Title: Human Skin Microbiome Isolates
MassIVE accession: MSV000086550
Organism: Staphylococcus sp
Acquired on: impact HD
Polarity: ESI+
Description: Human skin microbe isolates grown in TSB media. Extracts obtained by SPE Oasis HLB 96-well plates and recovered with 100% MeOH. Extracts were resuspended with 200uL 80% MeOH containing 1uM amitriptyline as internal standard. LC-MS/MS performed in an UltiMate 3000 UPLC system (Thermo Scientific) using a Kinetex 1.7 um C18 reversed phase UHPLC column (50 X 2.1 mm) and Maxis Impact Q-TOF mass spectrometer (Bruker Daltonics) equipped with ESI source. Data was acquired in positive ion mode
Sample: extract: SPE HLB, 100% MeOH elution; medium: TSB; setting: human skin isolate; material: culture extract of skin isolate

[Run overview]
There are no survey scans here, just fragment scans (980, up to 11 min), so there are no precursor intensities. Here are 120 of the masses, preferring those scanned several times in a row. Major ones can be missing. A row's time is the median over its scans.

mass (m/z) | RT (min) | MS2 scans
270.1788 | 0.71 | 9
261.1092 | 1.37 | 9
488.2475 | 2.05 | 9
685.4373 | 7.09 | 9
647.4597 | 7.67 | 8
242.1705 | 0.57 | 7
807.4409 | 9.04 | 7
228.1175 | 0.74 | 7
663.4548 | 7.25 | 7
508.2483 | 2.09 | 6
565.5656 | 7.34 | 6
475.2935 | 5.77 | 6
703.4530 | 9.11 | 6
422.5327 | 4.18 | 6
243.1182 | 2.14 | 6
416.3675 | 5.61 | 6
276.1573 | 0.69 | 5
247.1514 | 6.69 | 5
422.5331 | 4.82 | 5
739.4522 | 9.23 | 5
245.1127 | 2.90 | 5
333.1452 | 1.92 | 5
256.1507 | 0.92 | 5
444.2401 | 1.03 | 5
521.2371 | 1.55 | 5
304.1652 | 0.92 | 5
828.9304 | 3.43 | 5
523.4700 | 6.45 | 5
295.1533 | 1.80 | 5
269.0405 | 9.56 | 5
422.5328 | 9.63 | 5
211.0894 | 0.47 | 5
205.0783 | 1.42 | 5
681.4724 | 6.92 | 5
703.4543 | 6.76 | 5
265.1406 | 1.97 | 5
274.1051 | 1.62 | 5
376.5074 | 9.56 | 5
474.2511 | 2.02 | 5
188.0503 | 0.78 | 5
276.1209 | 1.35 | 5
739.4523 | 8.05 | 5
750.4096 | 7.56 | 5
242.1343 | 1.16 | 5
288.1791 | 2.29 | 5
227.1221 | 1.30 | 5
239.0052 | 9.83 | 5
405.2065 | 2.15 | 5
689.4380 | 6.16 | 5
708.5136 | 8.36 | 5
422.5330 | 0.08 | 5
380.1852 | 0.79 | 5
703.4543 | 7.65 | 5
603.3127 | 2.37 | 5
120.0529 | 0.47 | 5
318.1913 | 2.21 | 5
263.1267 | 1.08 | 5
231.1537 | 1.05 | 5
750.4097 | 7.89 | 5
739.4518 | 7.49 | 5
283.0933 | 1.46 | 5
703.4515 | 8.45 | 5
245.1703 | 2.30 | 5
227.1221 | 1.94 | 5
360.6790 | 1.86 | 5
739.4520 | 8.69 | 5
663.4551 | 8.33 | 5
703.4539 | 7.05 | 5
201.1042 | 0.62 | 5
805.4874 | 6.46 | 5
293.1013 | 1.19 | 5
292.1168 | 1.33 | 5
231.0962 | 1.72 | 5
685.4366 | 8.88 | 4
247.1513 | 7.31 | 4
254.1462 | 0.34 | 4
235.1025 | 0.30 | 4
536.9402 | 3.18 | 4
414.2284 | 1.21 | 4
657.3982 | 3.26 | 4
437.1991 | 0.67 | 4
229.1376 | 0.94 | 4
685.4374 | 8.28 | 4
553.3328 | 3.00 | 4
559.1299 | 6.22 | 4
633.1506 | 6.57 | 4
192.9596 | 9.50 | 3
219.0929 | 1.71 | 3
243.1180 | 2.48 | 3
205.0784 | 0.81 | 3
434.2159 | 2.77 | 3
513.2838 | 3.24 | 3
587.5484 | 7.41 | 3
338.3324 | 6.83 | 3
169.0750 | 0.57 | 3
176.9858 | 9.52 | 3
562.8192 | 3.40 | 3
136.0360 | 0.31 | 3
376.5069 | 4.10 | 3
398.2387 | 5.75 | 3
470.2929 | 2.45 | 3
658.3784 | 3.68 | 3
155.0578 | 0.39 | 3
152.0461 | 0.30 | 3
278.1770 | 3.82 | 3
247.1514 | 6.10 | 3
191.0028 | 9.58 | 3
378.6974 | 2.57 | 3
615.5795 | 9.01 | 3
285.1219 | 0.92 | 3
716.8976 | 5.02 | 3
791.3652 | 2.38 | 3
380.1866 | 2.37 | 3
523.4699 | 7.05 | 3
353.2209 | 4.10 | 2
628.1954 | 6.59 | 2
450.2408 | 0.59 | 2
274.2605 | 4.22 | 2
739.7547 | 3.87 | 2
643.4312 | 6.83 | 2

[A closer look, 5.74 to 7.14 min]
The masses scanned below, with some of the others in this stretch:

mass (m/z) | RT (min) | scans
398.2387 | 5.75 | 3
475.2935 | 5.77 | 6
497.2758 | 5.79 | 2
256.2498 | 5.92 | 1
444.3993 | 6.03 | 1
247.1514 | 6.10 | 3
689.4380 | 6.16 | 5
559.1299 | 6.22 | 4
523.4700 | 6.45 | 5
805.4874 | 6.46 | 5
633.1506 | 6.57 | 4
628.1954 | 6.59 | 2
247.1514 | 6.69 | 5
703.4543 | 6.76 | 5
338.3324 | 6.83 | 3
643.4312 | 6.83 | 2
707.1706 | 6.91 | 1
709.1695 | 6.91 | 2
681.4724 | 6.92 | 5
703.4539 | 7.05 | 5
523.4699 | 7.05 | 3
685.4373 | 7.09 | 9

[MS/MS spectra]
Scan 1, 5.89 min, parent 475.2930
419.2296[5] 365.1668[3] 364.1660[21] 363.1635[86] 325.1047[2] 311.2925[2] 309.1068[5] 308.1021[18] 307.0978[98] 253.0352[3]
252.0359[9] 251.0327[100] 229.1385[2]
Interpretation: Tentative composition C26H35N8O+. Another ion of the same compound would help confirm this. Some main peaks are unassigned, so the spectrum may be mixed.

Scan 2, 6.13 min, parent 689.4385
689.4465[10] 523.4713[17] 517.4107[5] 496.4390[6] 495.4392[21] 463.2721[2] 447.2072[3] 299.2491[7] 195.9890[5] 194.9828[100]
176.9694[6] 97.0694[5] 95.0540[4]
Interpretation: The ion is C34H67NaO10P+. Another ion of the same compound would help confirm this.

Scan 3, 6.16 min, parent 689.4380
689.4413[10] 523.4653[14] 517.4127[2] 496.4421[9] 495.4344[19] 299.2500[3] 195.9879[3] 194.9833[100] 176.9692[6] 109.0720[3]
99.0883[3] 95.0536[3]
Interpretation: Tentative composition C34H67NaO10P+.

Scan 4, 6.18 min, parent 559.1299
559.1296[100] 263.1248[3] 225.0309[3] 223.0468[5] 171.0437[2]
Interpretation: Tentative composition C26H25ClN6NaO3S+. This scan alone may not settle the call.
Peak assignments:
- 223.0468 C6H9ClN6Na+
- 559.1296 C26H25ClN6NaO3S+ (precursor)
Possible structures for C26H25ClN6O3S [M+Na]+ (probability):
- N#CCCN(C1CCCC1)S(=O)(=O)c1ccc(Nc2ncc3c(n2)-c2ccc(Cl)cc2NC(=O)C3)cc1 0.08
- [C-]#[N+]CCN(C1CCCC1)S(=O)(=O)c1ccc(Nc2ncc3c(n2)-c2ccc(Cl)cc2NC(=O)C3)cc1 0.03
- something else 0.89

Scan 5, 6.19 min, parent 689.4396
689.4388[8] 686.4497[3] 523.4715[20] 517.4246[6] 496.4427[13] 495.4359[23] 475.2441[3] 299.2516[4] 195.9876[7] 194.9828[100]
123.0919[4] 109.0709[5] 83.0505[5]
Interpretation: Tentative composition C34H67NaO10P+. Another ion of the same compound would help confirm this.

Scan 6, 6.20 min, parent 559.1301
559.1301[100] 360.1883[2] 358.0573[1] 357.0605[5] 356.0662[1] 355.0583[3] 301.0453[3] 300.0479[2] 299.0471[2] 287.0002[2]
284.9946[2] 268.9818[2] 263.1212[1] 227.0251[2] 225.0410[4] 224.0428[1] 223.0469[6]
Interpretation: Tentative composition C26H25ClN6NaO3S+. This scan alone may not settle the call.
Peak assignments:
- 224.0428 C10H7N3NaO2+
- 263.1212 C14H19N2OS+
- 300.0479 C19H10NOS+
- 559.1301 C26H25ClN6NaO3S+ (precursor)
Possible structures for C26H25ClN6O3S [M+Na]+ (probability):
- N#CCCN(C1CCCC1)S(=O)(=O)c1ccc(Nc2ncc3c(n2)-c2ccc(Cl)cc2NC(=O)C3)cc1 0.08
- [C-]#[N+]CCN(C1CCCC1)S(=O)(=O)c1ccc(Nc2ncc3c(n2)-c2ccc(Cl)cc2NC(=O)C3)cc1 0.03
- something else 0.89

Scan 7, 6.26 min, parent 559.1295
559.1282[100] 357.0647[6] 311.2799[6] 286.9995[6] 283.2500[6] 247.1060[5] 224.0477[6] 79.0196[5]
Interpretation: Tentative composition C26H25ClN6NaO3S+. This scan alone may not settle the call.
Possible structures for C26H25ClN6O3S [M+Na]+ (probability):
- N#CCCN(C1CCCC1)S(=O)(=O)c1ccc(Nc2ncc3c(n2)-c2ccc(Cl)cc2NC(=O)C3)cc1 0.08
- [C-]#[N+]CCN(C1CCCC1)S(=O)(=O)c1ccc(Nc2ncc3c(n2)-c2ccc(Cl)cc2NC(=O)C3)cc1 0.03
- something else 0.89

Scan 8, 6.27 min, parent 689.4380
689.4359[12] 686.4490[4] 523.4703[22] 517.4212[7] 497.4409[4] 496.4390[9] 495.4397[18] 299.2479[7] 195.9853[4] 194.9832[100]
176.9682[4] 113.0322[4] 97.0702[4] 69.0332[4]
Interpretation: Tentative composition C34H67NaO10P+.
Peak assignments:
- 517.4212 C31H58NaO4+
- 689.4359 C34H67NaO10P+ (precursor)

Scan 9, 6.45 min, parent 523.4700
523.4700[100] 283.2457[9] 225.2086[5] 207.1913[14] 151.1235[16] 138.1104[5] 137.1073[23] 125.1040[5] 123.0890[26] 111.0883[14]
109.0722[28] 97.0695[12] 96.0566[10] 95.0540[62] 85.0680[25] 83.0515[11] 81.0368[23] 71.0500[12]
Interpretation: Low-mass fragments fit 151.1235 C9H15N2+, 137.1073 C8H13N2+. Formula: undetermined. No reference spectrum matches.

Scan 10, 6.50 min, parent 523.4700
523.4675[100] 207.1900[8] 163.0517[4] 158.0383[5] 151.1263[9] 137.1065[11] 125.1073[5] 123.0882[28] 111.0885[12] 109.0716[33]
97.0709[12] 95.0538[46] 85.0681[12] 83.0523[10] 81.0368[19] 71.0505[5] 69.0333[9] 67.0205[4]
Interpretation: Low-mass fragments fit 125.1073 C7H13N2+, 69.0333 C4H5O+. Formula: undetermined. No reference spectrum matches.

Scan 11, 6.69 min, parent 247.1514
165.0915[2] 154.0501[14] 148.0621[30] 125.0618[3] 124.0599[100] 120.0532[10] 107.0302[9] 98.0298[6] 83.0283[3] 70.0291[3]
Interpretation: Formula: undetermined. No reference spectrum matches.

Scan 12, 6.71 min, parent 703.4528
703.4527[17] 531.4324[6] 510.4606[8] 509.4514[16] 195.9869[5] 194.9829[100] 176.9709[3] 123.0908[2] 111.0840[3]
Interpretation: Tentative composition C35H69NaO10P+. Another ion of the same compound would help confirm this.

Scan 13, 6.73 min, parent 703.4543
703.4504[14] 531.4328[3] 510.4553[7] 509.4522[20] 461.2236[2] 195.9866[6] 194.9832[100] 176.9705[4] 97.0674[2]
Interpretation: Tentative composition C35H69NaO10P+.
Peak assignments:
- 509.4522 C30H62NaO4+
- 703.4504 C35H69NaO10P+ (precursor)

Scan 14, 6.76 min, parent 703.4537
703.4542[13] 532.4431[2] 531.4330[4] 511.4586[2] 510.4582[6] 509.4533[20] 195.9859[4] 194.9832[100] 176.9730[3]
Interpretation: Tentative composition C35H69NaO10P+.
Peak assignments:
- 509.4533 C30H62NaO4+
- 703.4542 C35H69NaO10P+ (precursor)

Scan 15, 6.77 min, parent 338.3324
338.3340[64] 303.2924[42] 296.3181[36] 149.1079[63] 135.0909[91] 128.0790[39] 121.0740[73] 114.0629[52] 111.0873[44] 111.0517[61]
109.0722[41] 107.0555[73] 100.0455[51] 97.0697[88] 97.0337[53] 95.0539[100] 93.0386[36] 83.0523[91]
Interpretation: Formula: undetermined. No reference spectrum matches.

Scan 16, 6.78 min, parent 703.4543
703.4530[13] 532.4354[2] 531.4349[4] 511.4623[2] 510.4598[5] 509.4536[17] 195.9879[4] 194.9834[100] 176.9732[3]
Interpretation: Tentative composition C35H69NaO10P+.
Peak assignments:
- 509.4536 C30H62NaO4+
- 703.4530 C35H69NaO10P+ (precursor)

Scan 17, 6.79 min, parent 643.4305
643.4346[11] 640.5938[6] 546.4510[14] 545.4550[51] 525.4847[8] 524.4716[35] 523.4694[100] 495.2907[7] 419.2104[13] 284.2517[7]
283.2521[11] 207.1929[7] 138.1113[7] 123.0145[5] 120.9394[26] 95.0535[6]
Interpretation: Likely formula C33H65O8P ([M+Na]+, ion C33H65NaO8P+). Likely class: Glycerophospholipids.
Peak assignments:
- 523.4694 C31H64NaO4+
- 545.4550 C33H62NaO4+ loss of H3PO4
- 643.4346 C33H65NaO8P+ (precursor)

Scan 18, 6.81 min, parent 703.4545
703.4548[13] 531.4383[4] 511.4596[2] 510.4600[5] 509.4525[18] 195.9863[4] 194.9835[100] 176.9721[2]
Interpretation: Tentative composition C35H69NaO10P+.
Peak assignments:
- 509.4525 C30H62NaO4+
- 531.4383 C32H60NaO4+
- 703.4548 C35H69NaO10P+ (precursor)

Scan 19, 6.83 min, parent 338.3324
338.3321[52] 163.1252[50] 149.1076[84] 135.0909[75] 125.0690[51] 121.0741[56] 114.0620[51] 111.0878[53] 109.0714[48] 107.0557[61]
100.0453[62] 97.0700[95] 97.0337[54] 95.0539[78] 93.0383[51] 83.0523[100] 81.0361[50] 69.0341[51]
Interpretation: Formula: undetermined. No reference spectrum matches.

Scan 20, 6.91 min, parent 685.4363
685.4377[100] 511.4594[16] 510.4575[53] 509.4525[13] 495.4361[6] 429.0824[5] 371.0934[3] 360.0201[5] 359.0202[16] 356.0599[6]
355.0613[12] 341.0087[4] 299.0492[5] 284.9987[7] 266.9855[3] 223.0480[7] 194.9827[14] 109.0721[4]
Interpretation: The ion is C42H63NaO4P+. Another ion of the same compound would help confirm this.

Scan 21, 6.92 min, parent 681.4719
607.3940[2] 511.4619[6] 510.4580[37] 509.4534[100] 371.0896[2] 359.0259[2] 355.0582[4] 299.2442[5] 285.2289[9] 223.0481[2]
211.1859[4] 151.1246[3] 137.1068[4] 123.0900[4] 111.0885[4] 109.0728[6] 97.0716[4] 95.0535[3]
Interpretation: The ion is C35H70O10P+.

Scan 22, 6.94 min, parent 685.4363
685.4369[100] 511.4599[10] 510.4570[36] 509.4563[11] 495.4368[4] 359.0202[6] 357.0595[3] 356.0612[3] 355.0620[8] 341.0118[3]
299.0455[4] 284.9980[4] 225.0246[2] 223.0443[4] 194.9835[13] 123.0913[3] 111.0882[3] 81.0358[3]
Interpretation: Tentative composition C42H63NaO4P+. Another ion of the same compound would help confirm this.

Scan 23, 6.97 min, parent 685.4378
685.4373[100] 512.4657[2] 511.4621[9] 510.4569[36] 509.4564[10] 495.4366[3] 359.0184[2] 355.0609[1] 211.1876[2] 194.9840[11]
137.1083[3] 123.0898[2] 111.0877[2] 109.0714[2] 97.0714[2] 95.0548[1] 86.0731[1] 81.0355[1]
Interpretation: The ion is C42H63NaO4P+. Another ion of the same compound would help confirm this.

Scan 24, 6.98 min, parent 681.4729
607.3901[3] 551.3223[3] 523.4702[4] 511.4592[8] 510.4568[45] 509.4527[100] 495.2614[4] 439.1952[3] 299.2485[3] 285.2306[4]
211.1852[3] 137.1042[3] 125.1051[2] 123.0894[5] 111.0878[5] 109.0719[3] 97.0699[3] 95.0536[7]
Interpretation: The ion is C35H70O10P+.

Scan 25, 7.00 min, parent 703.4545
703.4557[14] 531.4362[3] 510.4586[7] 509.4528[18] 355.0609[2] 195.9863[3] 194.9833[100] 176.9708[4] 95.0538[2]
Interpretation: Tentative composition C35H69NaO10P+.
Peak assignments:
- 509.4528 C30H62NaO4+
- 703.4557 C35H69NaO10P+ (precursor)

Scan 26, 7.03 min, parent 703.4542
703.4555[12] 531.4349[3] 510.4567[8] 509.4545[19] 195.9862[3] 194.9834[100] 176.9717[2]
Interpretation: Tentative composition C35H69NaO10P+.
Peak assignments:
- 509.4545 C30H62NaO4+
- 703.4555 C35H69NaO10P+ (precursor)

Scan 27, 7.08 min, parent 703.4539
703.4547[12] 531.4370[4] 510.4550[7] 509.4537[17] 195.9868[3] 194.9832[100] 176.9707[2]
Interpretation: Tentative composition C35H69NaO10P+.
Peak assignments:
- 509.4537 C30H62NaO4+
- 703.4547 C35H69NaO10P+ (precursor)

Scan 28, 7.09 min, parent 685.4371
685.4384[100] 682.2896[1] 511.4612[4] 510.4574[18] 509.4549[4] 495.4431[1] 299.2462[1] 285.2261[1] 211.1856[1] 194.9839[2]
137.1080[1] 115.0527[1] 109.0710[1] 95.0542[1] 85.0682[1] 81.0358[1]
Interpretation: Tentative composition C37H67O7P2+. This scan alone may not settle the call.
Peak assignments:
- 509.4549 C32H61O4+
- 685.4384 C37H67O7P2+ (precursor)

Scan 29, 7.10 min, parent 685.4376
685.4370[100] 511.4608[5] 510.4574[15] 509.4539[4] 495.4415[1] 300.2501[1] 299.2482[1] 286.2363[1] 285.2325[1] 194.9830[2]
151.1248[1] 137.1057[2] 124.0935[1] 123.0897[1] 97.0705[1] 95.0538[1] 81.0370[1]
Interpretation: Tentative composition C37H67O7P2+. This scan alone may not settle the call.
Peak assignments:
- 495.4415 C31H59O4+
- 685.4370 C37H67O7P2+ (precursor)

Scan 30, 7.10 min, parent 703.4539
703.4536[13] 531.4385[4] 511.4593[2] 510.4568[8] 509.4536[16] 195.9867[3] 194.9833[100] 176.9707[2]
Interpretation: Tentative composition C35H69NaO10P+.
Peak assignments:
- 509.4536 C30H62NaO4+
- 703.4536 C35H69NaO10P+ (precursor)

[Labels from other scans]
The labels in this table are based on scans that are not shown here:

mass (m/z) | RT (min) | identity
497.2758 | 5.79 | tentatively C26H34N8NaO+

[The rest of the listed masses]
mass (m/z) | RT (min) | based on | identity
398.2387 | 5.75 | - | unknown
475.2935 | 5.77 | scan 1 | tentatively C26H35N8O+ (the spectrum may be mixed)
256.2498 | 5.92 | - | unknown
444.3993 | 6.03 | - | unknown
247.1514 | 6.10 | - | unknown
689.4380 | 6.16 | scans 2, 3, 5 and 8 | probably C34H67NaO10P+
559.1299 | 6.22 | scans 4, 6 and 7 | tentatively C26H25ClN6NaO3S+
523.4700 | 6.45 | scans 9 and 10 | unknown
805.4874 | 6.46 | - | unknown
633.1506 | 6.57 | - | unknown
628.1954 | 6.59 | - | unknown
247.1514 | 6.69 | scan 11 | unknown
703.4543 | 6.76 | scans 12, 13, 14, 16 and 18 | tentatively C35H69NaO10P+
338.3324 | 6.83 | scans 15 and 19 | unknown
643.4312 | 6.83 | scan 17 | probably C33H65O8P [M+Na]+
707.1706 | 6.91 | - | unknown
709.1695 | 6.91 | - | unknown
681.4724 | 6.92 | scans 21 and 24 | probably C35H70O10P+
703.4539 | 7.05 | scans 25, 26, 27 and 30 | tentatively C35H69NaO10P+
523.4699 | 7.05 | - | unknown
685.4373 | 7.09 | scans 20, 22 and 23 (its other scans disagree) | probably C42H63NaO4P+